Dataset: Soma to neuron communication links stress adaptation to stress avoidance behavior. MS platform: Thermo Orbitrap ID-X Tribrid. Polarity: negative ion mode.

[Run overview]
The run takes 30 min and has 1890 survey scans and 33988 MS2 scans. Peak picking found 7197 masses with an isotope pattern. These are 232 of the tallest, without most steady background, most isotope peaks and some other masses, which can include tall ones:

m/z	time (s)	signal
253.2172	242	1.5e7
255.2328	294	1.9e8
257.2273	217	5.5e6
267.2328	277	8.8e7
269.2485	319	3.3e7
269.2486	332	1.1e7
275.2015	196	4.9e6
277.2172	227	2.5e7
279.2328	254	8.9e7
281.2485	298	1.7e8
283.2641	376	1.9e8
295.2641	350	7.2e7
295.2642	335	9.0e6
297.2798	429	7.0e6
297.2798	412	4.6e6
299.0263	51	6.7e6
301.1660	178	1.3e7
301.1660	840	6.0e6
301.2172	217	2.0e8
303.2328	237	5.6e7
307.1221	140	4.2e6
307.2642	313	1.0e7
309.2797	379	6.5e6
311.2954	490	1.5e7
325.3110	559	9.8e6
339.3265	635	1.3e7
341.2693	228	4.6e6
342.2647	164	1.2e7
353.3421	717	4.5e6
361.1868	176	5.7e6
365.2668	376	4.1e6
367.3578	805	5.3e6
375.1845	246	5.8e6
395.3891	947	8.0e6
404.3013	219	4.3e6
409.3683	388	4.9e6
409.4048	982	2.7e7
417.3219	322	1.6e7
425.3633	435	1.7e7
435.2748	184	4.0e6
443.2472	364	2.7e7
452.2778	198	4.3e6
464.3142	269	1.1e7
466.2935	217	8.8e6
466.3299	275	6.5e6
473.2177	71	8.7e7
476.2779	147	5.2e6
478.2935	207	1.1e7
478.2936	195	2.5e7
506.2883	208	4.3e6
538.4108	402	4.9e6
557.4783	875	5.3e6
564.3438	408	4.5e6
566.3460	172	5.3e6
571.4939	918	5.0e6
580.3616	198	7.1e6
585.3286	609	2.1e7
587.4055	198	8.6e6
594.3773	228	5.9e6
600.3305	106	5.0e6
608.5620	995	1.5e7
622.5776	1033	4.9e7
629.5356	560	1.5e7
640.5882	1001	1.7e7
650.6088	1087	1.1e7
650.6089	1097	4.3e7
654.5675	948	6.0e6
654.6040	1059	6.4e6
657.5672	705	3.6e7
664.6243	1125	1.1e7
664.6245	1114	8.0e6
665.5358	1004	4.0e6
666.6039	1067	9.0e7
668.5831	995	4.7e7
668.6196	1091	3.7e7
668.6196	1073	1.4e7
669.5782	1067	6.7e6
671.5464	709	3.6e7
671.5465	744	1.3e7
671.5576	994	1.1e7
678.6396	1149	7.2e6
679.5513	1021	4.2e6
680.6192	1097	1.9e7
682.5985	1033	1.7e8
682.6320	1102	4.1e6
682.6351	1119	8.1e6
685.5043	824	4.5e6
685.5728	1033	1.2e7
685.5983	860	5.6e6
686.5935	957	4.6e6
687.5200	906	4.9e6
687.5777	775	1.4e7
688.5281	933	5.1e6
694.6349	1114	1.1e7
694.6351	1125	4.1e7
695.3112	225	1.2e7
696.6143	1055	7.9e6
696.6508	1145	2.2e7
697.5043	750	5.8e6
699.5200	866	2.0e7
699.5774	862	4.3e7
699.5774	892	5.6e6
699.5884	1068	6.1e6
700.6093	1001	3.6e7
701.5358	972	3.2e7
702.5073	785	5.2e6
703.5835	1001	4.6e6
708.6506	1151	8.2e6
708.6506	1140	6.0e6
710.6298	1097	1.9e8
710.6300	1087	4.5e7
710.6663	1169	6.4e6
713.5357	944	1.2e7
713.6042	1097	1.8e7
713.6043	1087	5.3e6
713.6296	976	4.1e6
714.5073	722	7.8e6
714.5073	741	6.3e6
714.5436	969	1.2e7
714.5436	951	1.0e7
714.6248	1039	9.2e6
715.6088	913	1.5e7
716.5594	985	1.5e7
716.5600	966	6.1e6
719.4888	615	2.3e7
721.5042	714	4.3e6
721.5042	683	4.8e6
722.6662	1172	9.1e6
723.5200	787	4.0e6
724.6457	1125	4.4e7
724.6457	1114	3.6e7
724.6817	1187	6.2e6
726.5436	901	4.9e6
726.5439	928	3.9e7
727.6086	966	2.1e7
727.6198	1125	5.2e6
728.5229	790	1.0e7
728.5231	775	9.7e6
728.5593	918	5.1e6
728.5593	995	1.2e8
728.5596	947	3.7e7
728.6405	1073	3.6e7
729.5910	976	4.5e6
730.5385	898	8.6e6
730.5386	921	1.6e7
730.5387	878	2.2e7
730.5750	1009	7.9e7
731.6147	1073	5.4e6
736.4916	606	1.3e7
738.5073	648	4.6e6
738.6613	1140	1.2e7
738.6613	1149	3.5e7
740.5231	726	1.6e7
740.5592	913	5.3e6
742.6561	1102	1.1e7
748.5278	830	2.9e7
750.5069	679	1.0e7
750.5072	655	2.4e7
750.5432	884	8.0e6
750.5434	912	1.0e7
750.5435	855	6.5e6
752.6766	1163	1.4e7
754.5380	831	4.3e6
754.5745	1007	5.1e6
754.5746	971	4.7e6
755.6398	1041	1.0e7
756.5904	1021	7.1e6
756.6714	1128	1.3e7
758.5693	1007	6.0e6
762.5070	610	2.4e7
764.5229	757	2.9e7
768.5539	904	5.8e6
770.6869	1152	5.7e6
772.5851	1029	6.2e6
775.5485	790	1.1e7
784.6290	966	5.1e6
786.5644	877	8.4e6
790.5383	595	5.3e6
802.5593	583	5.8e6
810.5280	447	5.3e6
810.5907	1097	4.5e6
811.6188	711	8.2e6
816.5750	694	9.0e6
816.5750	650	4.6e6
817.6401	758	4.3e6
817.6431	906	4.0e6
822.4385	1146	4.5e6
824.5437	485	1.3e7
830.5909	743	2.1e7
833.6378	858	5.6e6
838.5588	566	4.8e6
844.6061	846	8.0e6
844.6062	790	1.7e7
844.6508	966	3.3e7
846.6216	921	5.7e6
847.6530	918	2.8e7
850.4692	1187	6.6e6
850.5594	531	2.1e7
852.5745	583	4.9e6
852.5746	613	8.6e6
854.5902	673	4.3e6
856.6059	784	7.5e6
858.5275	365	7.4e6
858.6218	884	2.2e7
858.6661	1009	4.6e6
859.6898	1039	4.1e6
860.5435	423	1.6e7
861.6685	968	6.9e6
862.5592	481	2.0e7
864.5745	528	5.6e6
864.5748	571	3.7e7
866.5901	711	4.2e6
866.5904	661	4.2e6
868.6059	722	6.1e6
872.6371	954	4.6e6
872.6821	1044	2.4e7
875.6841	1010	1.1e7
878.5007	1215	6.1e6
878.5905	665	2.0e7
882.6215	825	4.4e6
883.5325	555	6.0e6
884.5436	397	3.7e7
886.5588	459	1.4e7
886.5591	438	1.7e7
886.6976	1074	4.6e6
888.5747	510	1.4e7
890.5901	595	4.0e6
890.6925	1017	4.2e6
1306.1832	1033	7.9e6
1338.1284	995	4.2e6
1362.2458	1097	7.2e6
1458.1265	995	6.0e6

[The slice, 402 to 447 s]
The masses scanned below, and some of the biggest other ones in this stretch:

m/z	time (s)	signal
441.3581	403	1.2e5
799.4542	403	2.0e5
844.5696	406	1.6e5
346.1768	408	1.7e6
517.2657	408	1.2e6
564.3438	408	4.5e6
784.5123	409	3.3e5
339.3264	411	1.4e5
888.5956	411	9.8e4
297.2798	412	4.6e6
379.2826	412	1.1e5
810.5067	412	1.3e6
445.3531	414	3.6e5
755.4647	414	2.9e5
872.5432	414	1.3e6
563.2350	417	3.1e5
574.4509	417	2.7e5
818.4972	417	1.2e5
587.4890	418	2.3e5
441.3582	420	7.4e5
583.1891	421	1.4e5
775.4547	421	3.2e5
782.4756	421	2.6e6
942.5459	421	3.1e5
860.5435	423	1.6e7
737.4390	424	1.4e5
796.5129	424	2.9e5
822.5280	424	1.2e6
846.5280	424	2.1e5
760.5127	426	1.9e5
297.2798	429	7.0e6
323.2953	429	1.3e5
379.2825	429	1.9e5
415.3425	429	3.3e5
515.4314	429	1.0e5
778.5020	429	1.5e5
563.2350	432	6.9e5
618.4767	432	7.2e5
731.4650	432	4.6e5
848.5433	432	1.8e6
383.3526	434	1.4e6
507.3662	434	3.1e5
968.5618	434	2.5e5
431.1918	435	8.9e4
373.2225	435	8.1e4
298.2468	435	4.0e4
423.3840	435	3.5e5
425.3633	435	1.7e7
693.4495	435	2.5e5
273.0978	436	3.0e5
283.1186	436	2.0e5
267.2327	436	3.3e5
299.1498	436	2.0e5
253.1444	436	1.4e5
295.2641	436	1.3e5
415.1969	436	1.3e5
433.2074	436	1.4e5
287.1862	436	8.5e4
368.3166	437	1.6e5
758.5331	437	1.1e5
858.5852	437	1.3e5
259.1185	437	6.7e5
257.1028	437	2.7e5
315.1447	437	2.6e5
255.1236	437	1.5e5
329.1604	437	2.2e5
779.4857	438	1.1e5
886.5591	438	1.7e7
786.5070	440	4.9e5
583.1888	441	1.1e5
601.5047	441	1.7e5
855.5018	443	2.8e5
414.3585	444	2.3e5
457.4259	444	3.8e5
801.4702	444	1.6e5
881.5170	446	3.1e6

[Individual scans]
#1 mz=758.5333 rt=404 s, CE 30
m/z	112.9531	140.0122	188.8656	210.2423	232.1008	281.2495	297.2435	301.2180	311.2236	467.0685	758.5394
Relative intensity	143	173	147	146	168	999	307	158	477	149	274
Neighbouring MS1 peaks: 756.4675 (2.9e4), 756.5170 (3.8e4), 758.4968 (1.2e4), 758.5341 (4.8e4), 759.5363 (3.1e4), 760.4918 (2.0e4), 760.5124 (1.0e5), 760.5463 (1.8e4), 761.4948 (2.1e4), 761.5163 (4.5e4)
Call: The ion is C41H77NO9P-.

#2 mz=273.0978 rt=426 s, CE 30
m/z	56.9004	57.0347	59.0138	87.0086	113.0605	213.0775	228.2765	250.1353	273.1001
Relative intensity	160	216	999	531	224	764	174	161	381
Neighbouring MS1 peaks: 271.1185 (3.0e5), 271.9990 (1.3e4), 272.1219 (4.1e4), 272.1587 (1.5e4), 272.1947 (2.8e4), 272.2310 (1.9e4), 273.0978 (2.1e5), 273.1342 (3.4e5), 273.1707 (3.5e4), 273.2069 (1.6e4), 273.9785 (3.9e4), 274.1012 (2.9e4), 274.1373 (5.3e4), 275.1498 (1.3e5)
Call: The ion is C12H17O7-.
Peak assignments: 57.0347 C3H5O-; 59.0138 C2H3O2-; 87.0086 C3H3O3- (C9H14O4 lost); 113.0605 C6H9O2- (C6H8O5 lost); 213.0775 C10H13O5- (C2H4O2 lost); 273.1001 C12H17O7- precursor

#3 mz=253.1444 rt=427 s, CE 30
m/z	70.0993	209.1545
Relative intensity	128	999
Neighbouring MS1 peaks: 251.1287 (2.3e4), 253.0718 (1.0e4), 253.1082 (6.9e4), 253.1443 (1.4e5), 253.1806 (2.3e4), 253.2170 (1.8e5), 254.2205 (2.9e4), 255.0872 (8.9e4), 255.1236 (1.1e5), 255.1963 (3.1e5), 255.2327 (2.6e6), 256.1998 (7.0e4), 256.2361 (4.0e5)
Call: Ion C14H21O4-, likely [M-H]- of C14H22O4; structure open. This scan alone may not settle the call. The spectrum may be mixed.
Peak assignments: 209.1545 C13H21O2- (CO2 lost)
Structure candidates for C14H22O4 [M-H]-, most likely first: C=C1C(=O)OC(CCCCCCCC)C1C(=O)O, p=23%; 4-methyl-2-octyl-5-oxo-2H-furan-3-carboxylic acid, CCCCCCCCC1OC(=O)C(C)=C1C(=O)O, p=3%; something else, p=74%

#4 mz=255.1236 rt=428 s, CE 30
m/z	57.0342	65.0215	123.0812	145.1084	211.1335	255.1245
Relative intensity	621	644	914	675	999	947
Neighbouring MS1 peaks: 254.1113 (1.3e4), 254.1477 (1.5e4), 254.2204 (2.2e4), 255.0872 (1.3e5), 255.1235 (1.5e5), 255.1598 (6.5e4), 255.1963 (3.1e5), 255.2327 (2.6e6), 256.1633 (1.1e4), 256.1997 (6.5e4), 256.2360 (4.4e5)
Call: Ion formula probably C13H19O5-. The spectrum may be mixed.
Peak assignments: 57.0342 C3H5O- (C10H14O4 lost); 123.0812 C8H11O- (C5H8O4 lost); 211.1335 C12H19O3- (CO2 lost); 255.1245 C13H19O5- precursor
Structure candidates for C13H20O5 [M-H]-, most likely first: Tricladic acid B, C=C(C(=O)O)C(=CCCCCC(O)CC)C(=O)O, p=18%; Tricladic acid A, C=C(C(=O)O)C(=CCCCCCC(C)O)C(=O)O, p=7%; 6-hydroxy-2-methylidene-3-(7-oxooxepan-2-yl)hexanoic acid, C=C(C(=O)O)C(CCCO)C1CCCCC(=O)O1, p=7%; something else, p=68%

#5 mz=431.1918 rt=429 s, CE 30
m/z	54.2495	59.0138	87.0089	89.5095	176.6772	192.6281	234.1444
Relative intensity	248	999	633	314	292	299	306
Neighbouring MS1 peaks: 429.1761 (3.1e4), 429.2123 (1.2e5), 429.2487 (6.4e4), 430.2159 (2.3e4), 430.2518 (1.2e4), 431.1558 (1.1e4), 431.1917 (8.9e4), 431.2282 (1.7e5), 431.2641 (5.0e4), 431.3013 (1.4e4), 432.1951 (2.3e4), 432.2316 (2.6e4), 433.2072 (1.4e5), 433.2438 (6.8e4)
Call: Ion formula probably C20H31O10-. The spectrum may be mixed.
Peak assignments: 59.0138 C2H3O2-; 87.0089 C3H3O3-

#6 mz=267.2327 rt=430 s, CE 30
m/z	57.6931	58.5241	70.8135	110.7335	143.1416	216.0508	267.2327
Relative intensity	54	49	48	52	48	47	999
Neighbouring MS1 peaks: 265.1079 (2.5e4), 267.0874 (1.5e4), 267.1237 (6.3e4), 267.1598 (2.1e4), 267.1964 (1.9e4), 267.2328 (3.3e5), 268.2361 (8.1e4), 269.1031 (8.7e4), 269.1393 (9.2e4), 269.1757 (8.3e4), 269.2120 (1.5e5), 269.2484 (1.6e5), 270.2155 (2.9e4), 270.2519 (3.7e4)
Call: The ion is C17H31O2-. This scan alone may not settle the call.

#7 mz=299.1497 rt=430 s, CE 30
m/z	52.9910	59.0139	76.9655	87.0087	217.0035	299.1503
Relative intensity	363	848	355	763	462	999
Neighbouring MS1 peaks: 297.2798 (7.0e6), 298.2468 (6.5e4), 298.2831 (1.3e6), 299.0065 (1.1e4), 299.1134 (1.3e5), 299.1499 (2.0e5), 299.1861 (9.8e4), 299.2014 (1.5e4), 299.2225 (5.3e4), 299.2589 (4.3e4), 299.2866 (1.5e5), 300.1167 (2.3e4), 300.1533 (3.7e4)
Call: The ion is C15H23O6-. This scan alone may not settle the call. The spectrum may be mixed.
Peak assignments: 59.0139 C2H3O2-; 87.0087 C3H3O3-; 299.1503 C15H23O6- precursor

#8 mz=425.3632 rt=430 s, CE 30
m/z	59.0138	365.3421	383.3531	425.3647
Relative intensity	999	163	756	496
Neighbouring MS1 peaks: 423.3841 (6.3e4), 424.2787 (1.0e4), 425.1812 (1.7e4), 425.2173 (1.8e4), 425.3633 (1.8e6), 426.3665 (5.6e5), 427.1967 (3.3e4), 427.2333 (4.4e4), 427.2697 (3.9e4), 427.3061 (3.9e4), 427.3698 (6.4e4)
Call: The ion is C26H49O4-. Class: Fatty Acyls.
Peak assignments: 59.0138 C2H3O2-; 365.3421 C24H45O2- (C2H4O2 lost); 383.3531 C24H47O3- (C2H2O lost); 425.3647 C26H49O4- precursor

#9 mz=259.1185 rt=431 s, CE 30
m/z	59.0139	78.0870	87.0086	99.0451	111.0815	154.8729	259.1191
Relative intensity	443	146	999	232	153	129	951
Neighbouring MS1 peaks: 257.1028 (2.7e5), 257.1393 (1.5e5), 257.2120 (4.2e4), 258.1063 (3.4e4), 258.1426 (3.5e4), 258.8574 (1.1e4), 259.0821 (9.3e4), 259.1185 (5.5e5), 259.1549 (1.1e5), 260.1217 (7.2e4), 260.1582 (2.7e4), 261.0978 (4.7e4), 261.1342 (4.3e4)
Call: The ion is C12H19O6-.
Peak assignments: 59.0139 C2H3O2-; 87.0086 C3H3O3- (C9H16O3 lost); 99.0451 C5H7O2- (C7H12O4 lost); 111.0815 C7H11O- (C5H8O5 lost); 259.1191 C12H19O6- precursor

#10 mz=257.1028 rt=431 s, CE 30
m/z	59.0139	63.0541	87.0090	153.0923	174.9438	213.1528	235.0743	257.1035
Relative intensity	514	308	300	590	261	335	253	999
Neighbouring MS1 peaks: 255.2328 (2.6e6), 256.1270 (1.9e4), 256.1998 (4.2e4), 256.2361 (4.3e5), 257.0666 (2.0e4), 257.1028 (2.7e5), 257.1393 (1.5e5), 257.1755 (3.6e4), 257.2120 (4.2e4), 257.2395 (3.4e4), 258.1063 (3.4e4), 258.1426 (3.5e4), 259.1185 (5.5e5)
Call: Ion formula probably C12H17O6-. The spectrum may be mixed.
Peak assignments: 59.0139 C2H3O2- (C10H14O4 lost); 87.0090 C3H3O3- (C9H14O3 lost); 153.0923 C9H13O2- (C3H4O4 lost); 257.1035 C12H17O6- precursor

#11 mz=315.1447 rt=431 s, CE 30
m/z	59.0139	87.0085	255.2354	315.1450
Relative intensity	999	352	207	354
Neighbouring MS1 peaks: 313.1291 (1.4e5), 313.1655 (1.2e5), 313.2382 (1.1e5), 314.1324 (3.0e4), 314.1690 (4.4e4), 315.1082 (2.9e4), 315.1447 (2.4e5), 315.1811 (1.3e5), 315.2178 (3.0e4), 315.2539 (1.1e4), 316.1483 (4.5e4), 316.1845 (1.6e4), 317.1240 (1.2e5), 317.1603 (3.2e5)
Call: The ion is C15H23O7-. This scan alone may not settle the call.
Peak assignments: 59.0139 C2H3O2-; 87.0085 C3H3O3-; 315.1450 C15H23O7- precursor

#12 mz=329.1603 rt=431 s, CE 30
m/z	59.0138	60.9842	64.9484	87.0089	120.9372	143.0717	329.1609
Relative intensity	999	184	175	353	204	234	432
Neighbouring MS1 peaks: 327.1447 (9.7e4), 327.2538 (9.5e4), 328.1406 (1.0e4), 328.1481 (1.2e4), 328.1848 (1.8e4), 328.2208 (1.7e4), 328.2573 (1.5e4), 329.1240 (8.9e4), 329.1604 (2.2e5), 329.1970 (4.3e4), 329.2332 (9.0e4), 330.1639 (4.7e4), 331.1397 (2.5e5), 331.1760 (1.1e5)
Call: The ion is C16H25O7-. This scan alone may not settle the call. The spectrum may be mixed.
Peak assignments: 59.0138 C2H3O2-; 87.0089 C3H3O3-; 143.0717 C7H11O3- (C9H14O4 lost); 329.1609 C16H25O7- precursor

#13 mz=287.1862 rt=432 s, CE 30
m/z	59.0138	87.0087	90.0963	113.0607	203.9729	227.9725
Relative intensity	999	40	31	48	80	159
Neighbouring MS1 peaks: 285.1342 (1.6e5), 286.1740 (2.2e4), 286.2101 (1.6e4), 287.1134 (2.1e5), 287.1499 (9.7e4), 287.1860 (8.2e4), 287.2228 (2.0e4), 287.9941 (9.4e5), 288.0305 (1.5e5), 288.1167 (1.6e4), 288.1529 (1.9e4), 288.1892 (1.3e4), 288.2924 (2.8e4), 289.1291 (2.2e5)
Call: Ion formula probably C15H27O5-. Another ion of the same compound would help confirm this. The spectrum may be mixed.
Peak assignments: 59.0138 C2H3O2-; 87.0087 C3H3O3-; 113.0607 C6H9O2- (C9H18O3 lost)

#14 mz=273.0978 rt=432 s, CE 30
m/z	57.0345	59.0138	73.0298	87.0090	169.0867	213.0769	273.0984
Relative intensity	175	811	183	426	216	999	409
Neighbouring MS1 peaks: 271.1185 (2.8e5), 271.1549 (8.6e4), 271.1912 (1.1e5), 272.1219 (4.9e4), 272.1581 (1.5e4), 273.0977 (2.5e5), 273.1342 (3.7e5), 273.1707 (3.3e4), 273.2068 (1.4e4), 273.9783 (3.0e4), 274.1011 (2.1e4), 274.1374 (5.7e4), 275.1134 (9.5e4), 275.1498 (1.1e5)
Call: The ion is C12H17O7-.
Peak assignments: 57.0345 C3H5O-; 59.0138 C2H3O2-; 73.0298 C3H5O2-; 87.0090 C3H3O3- (C9H14O4 lost); 169.0867 C9H13O3- (C3H4O4 lost); 213.0769 C10H13O5- (C2H4O2 lost); 273.0984 C12H17O7- precursor

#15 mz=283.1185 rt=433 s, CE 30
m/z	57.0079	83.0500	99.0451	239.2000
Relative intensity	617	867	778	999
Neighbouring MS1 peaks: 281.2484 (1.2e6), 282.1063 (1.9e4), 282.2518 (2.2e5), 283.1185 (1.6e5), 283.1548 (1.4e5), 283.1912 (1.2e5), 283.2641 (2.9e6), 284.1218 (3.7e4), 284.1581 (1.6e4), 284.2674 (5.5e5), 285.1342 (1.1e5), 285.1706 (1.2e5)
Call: Ion formula probably C14H19O6-. The spectrum may be mixed.
Peak assignments: 83.0500 C5H7O-; 99.0451 C5H7O2- (C9H12O4 lost)

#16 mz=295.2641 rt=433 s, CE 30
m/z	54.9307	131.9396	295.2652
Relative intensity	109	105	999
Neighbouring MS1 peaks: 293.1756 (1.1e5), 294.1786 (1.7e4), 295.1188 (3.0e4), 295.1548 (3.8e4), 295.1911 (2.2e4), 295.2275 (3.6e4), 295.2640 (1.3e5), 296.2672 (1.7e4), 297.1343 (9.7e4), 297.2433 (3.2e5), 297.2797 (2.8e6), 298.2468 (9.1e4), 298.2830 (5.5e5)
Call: Ion formula probably C19H35O2-. This scan alone may not settle the call.

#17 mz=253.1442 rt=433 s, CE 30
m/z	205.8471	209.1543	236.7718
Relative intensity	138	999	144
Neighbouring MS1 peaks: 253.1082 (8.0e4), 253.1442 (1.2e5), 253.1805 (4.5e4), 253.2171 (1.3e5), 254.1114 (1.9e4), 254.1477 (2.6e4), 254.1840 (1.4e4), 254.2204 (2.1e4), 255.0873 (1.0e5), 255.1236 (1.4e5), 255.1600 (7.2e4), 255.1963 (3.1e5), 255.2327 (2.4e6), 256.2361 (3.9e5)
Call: Ion C14H21O4-, likely [M-H]- of C14H22O4; structure open. The spectrum may be mixed.
Peak assignments: 209.1543 C13H21O2- (CO2 lost)
Structure candidates for C14H22O4 [M-H]-, most likely first: C=C1C(=O)OC(CCCCCCCC)C1C(=O)O, p=26%; 4-methyl-2-octyl-5-oxo-2H-furan-3-carboxylic acid, CCCCCCCCC1OC(=O)C(C)=C1C(=O)O, p=3%; something else, p=71%

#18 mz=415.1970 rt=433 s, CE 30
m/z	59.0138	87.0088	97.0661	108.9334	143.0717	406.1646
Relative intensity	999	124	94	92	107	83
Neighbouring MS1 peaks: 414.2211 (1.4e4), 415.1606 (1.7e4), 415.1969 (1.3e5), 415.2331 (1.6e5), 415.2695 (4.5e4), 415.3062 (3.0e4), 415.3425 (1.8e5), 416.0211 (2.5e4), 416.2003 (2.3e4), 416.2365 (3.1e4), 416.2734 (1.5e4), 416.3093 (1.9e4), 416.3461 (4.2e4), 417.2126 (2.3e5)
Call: Ion formula probably C20H31O9-. The spectrum may be mixed.
Peak assignments: 59.0138 C2H3O2-; 87.0088 C3H3O3-; 97.0661 C6H9O-; 143.0717 C7H11O3-

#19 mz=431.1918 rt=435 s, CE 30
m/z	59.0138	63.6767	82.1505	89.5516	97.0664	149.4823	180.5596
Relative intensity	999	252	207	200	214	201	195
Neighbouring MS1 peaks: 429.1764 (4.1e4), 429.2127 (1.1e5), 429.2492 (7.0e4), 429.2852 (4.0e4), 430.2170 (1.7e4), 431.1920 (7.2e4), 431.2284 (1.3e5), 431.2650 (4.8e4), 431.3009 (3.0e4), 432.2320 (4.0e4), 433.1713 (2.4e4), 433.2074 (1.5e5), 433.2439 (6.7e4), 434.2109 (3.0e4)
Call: The ion is C20H31O10-. The spectrum may be mixed.
Peak assignments: 59.0138 C2H3O2-; 97.0664 C6H9O-

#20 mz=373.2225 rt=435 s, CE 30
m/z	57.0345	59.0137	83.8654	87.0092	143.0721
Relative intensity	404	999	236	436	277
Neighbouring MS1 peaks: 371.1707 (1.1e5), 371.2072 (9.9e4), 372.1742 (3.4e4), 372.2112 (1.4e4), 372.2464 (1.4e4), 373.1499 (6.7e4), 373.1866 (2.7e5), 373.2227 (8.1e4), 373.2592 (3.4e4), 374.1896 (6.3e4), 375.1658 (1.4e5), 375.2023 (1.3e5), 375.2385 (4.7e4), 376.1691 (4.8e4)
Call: The ion is C19H33O7-.
Peak assignments: 57.0345 C3H5O-; 59.0137 C2H3O2-; 87.0092 C3H3O3-; 143.0721 C7H11O3-

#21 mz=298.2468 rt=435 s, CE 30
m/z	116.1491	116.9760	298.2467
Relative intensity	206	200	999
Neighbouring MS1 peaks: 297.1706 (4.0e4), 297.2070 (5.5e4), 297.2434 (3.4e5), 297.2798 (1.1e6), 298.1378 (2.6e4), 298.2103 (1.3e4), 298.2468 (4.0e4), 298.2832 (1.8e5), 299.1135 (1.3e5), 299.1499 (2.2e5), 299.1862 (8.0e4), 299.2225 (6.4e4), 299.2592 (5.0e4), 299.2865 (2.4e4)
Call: Ion formula probably C18H33O3-. What was isolated is the M+1 isotope of that ion. The spectrum may be mixed.

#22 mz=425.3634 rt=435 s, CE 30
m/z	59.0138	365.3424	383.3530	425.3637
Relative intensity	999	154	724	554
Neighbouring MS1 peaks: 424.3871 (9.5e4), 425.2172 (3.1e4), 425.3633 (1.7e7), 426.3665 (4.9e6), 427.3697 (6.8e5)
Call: The ion is C26H49O4-. Class: Fatty Acyls.
Peak assignments: 59.0138 C2H3O2-; 365.3424 C24H45O2- (C2H4O2 lost); 383.3530 C24H47O3- (C2H2O lost); 425.3637 C26H49O4- precursor

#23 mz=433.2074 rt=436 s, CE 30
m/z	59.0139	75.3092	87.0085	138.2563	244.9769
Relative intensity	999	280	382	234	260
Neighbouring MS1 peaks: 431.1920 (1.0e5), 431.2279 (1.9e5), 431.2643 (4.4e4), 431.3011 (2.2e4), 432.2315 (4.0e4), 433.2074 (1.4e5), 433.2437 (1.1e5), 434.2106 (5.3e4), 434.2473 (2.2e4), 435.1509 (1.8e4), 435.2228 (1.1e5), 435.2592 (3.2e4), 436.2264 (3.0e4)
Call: The ion is C20H33O10-. This scan alone may not settle the call.
Peak assignments: 59.0139 C2H3O2-; 87.0085 C3H3O3-

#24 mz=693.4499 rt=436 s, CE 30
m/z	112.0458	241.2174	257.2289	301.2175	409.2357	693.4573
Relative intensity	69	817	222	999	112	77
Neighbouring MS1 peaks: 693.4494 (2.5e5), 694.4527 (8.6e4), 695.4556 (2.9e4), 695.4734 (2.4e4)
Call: [M-H]- of C39H67O8P: CCC=CCC=CCC=CCC=CCC=CCCCC(=O)OC(COC(=O)CCCCCCCCCCCCCC)COP(=O)(O)OC, or an isomer much like it. Class: Glycerophospholipids.
Peak assignments: 241.2174 C15H29O2-; 301.2175 C20H29O2-; 409.2357 C19H38O7P-; 693.4573 C39H66O8P- precursor
Structure candidates for C39H67O8P [M-H]-, most likely first: CCC=CCC=CCC=CCC=CCC=CCCCC(=O)OC(COC(=O)CCCCCCCCCCCCCC)COP(=O)(O)OC, p=17%; CCC=CCC=CCC=CCC=CCCCCC(=O)OC(COC(=O)CCCCCCCC=CCCCCCCC)COP(=O)(O)OC, p=6%; CCC=CCC=CCC=CCC=CCC=CCCCC(=O)OCC(COP(=O)(O)OC)OC(=O)CCCCCCCCCCCCCC (in silico), p=4%; something else, p=73%

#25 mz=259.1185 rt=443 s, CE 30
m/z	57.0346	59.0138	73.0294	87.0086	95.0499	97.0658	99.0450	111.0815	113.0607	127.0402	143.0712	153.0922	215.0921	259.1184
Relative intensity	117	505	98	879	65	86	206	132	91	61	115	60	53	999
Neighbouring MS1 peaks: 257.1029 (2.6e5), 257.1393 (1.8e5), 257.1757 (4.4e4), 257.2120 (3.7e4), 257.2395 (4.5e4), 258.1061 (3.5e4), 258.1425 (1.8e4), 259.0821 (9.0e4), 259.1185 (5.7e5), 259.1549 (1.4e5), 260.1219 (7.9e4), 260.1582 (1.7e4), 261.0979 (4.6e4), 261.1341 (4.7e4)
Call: The ion is C12H19O6-.
Peak assignments: 57.0346 C3H5O-; 59.0138 C2H3O2-; 73.0294 C3H5O2- (C9H14O4 lost); 87.0086 C3H3O3- (C9H16O3 lost); 95.0499 C6H7O- (C6H12O5 lost); 97.0658 C6H9O- (C6H10O5 lost); 99.0450 C5H7O2- (C7H12O4 lost); 111.0815 C7H11O- (C5H8O5 lost); 113.0607 C6H9O2- (C6H10O4 lost); 127.0402 C6H7O3- (C6H12O3 lost); 143.0712 C7H11O3- (C5H8O3 lost); 153.0922 C9H13O2- (C3H6O4 lost); 215.0921 C10H15O5- (C2H4O lost); 259.1184 C12H19O6- precursor

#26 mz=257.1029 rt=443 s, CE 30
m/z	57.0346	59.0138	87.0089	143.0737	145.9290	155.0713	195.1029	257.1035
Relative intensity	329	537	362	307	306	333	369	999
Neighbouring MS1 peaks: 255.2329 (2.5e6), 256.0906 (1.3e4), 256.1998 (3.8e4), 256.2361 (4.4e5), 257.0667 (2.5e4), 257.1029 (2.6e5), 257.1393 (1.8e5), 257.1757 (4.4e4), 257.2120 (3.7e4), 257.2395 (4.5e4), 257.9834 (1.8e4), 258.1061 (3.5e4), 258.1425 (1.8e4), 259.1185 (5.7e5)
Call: Ion C12H17O6-, likely [M-H]- of C12H18O6; structure open.
Peak assignments: 57.0346 C3H5O-; 59.0138 C2H3O2- (C10H14O4 lost); 87.0089 C3H3O3- (C9H14O3 lost); 155.0713 C8H11O3- (C4H6O3 lost); 195.1029 C11H15O3- (CH2O3 lost); 257.1035 C12H17O6- precursor

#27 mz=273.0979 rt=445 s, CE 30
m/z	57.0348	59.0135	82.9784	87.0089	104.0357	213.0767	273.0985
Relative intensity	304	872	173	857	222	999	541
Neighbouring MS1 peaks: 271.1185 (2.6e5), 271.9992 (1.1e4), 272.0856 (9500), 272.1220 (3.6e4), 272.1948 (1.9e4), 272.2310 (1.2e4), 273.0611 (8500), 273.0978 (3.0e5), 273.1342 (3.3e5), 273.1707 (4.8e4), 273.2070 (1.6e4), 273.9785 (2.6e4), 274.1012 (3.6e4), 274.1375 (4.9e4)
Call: The ion is C12H17O7-.
Peak assignments: 57.0348 C3H5O-; 59.0135 C2H3O2-; 87.0089 C3H3O3- (C9H14O4 lost); 213.0767 C10H13O5- (C2H4O2 lost); 273.0985 C12H17O7- precursor

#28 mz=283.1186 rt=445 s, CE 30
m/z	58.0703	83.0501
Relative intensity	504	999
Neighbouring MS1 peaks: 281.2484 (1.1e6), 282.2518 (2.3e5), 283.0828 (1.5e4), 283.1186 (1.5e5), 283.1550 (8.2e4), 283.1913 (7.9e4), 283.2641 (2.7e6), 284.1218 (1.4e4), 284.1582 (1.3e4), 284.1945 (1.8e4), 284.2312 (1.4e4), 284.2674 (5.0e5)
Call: The ion is C14H19O6-. This scan alone may not settle the call. The spectrum may be mixed.
Peak assignments: 83.0501 C5H7O-

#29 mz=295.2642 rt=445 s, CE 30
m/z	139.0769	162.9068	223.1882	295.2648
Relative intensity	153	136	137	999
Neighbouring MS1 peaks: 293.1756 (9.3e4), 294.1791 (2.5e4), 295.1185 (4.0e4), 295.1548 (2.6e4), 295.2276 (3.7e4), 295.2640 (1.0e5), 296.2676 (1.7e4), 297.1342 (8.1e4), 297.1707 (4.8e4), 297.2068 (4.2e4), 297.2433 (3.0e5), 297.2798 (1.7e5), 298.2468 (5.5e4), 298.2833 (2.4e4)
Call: Ion formula probably C19H35O2-. This scan alone may not settle the call. The spectrum may be mixed.

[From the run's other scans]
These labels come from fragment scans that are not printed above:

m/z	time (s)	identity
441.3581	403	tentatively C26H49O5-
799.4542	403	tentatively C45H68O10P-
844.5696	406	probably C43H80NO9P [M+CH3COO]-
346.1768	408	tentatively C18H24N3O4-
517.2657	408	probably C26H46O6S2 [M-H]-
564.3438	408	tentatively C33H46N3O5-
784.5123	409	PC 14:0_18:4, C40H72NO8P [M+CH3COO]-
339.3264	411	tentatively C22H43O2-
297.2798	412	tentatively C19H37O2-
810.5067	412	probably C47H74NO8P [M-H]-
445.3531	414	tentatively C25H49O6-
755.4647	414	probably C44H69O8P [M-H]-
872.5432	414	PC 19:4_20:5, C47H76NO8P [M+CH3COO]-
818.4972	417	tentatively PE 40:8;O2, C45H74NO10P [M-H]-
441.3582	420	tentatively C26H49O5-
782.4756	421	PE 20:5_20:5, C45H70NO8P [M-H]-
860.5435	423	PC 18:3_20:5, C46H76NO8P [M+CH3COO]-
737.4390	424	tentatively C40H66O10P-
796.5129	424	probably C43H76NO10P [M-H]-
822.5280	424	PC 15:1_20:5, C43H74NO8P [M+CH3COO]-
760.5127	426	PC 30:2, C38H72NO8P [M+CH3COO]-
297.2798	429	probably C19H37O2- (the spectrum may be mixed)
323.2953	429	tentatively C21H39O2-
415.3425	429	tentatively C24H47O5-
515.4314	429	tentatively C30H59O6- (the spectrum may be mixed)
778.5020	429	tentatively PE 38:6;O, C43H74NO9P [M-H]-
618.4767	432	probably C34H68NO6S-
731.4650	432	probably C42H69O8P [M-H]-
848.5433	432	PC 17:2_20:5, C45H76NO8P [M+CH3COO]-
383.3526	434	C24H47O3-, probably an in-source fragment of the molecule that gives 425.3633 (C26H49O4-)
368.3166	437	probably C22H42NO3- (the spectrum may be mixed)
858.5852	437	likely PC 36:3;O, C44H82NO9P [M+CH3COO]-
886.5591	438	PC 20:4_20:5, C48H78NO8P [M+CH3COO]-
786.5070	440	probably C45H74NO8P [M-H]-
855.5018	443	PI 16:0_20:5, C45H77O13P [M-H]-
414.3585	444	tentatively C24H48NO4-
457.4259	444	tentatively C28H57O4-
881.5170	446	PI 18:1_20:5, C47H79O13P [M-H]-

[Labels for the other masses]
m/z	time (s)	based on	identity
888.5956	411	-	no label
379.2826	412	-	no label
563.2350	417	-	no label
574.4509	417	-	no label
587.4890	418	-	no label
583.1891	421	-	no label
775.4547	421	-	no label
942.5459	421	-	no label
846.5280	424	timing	probably [M+HCOO]- of the molecule that gives 860.5435 (PC 18:3_20:5)
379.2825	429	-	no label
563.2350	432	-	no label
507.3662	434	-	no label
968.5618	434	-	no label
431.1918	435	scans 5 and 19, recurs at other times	tentatively C20H31O10- (the spectrum may be mixed) (perhaps background, or a peak's tail)
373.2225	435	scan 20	C19H33O7-
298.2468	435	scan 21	perhaps an isotope peak of C18H33O3-
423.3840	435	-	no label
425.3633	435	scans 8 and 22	C26H49O4-
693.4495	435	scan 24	CCC=CCC=CCC=CCC=CCC=CCCCC(=O)OC(COC(=O)CCCCCCCCCCCCCC)COP(=O)(O)OC or an isomer, C39H67O8P [M-H]-
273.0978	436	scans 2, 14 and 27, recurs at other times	C12H17O7- (perhaps background, or a peak's tail)
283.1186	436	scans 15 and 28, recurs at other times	tentatively C14H19O6- (the spectrum may be mixed) (perhaps background, or a peak's tail)
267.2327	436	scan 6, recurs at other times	probably C17H31O2- (perhaps background, or a peak's tail)
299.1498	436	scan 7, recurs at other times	probably C15H23O6- (the spectrum may be mixed) (perhaps background, or a peak's tail)
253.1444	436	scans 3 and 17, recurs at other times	probably C14H22O4 [M-H]- (the spectrum may be mixed) (perhaps background, or a peak's tail)
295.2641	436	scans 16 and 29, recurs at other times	tentatively C19H35O2- (perhaps background, or a peak's tail)
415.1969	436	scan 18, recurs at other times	tentatively C20H31O9- (the spectrum may be mixed) (perhaps background, or a peak's tail)
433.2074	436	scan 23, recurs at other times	probably C20H33O10- (perhaps background, or a peak's tail)
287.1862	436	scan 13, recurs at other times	tentatively C15H27O5- (the spectrum may be mixed) (perhaps background, or a peak's tail)
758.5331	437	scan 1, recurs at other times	probably C41H77NO9P- (perhaps background, or a peak's tail)
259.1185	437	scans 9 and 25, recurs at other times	C12H19O6- (perhaps background, or a peak's tail)
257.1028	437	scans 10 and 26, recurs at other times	probably C12H18O6 [M-H]- (perhaps background, or a peak's tail)
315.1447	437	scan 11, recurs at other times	probably C15H23O7- (perhaps background, or a peak's tail)
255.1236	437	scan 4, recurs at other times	tentatively C13H19O5- (the spectrum may be mixed) (perhaps background, or a peak's tail)
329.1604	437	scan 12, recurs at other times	probably C16H25O7- (the spectrum may be mixed) (perhaps background, or a peak's tail)
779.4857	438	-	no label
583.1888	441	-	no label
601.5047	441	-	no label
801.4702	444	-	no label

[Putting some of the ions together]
- At 423 s, 2 masses probably come from one molecule, PC 18:3_20:5 (C46H76NO8P): 860.5435 [M+CH3COO]- and 846.5280 [M+HCOO]-.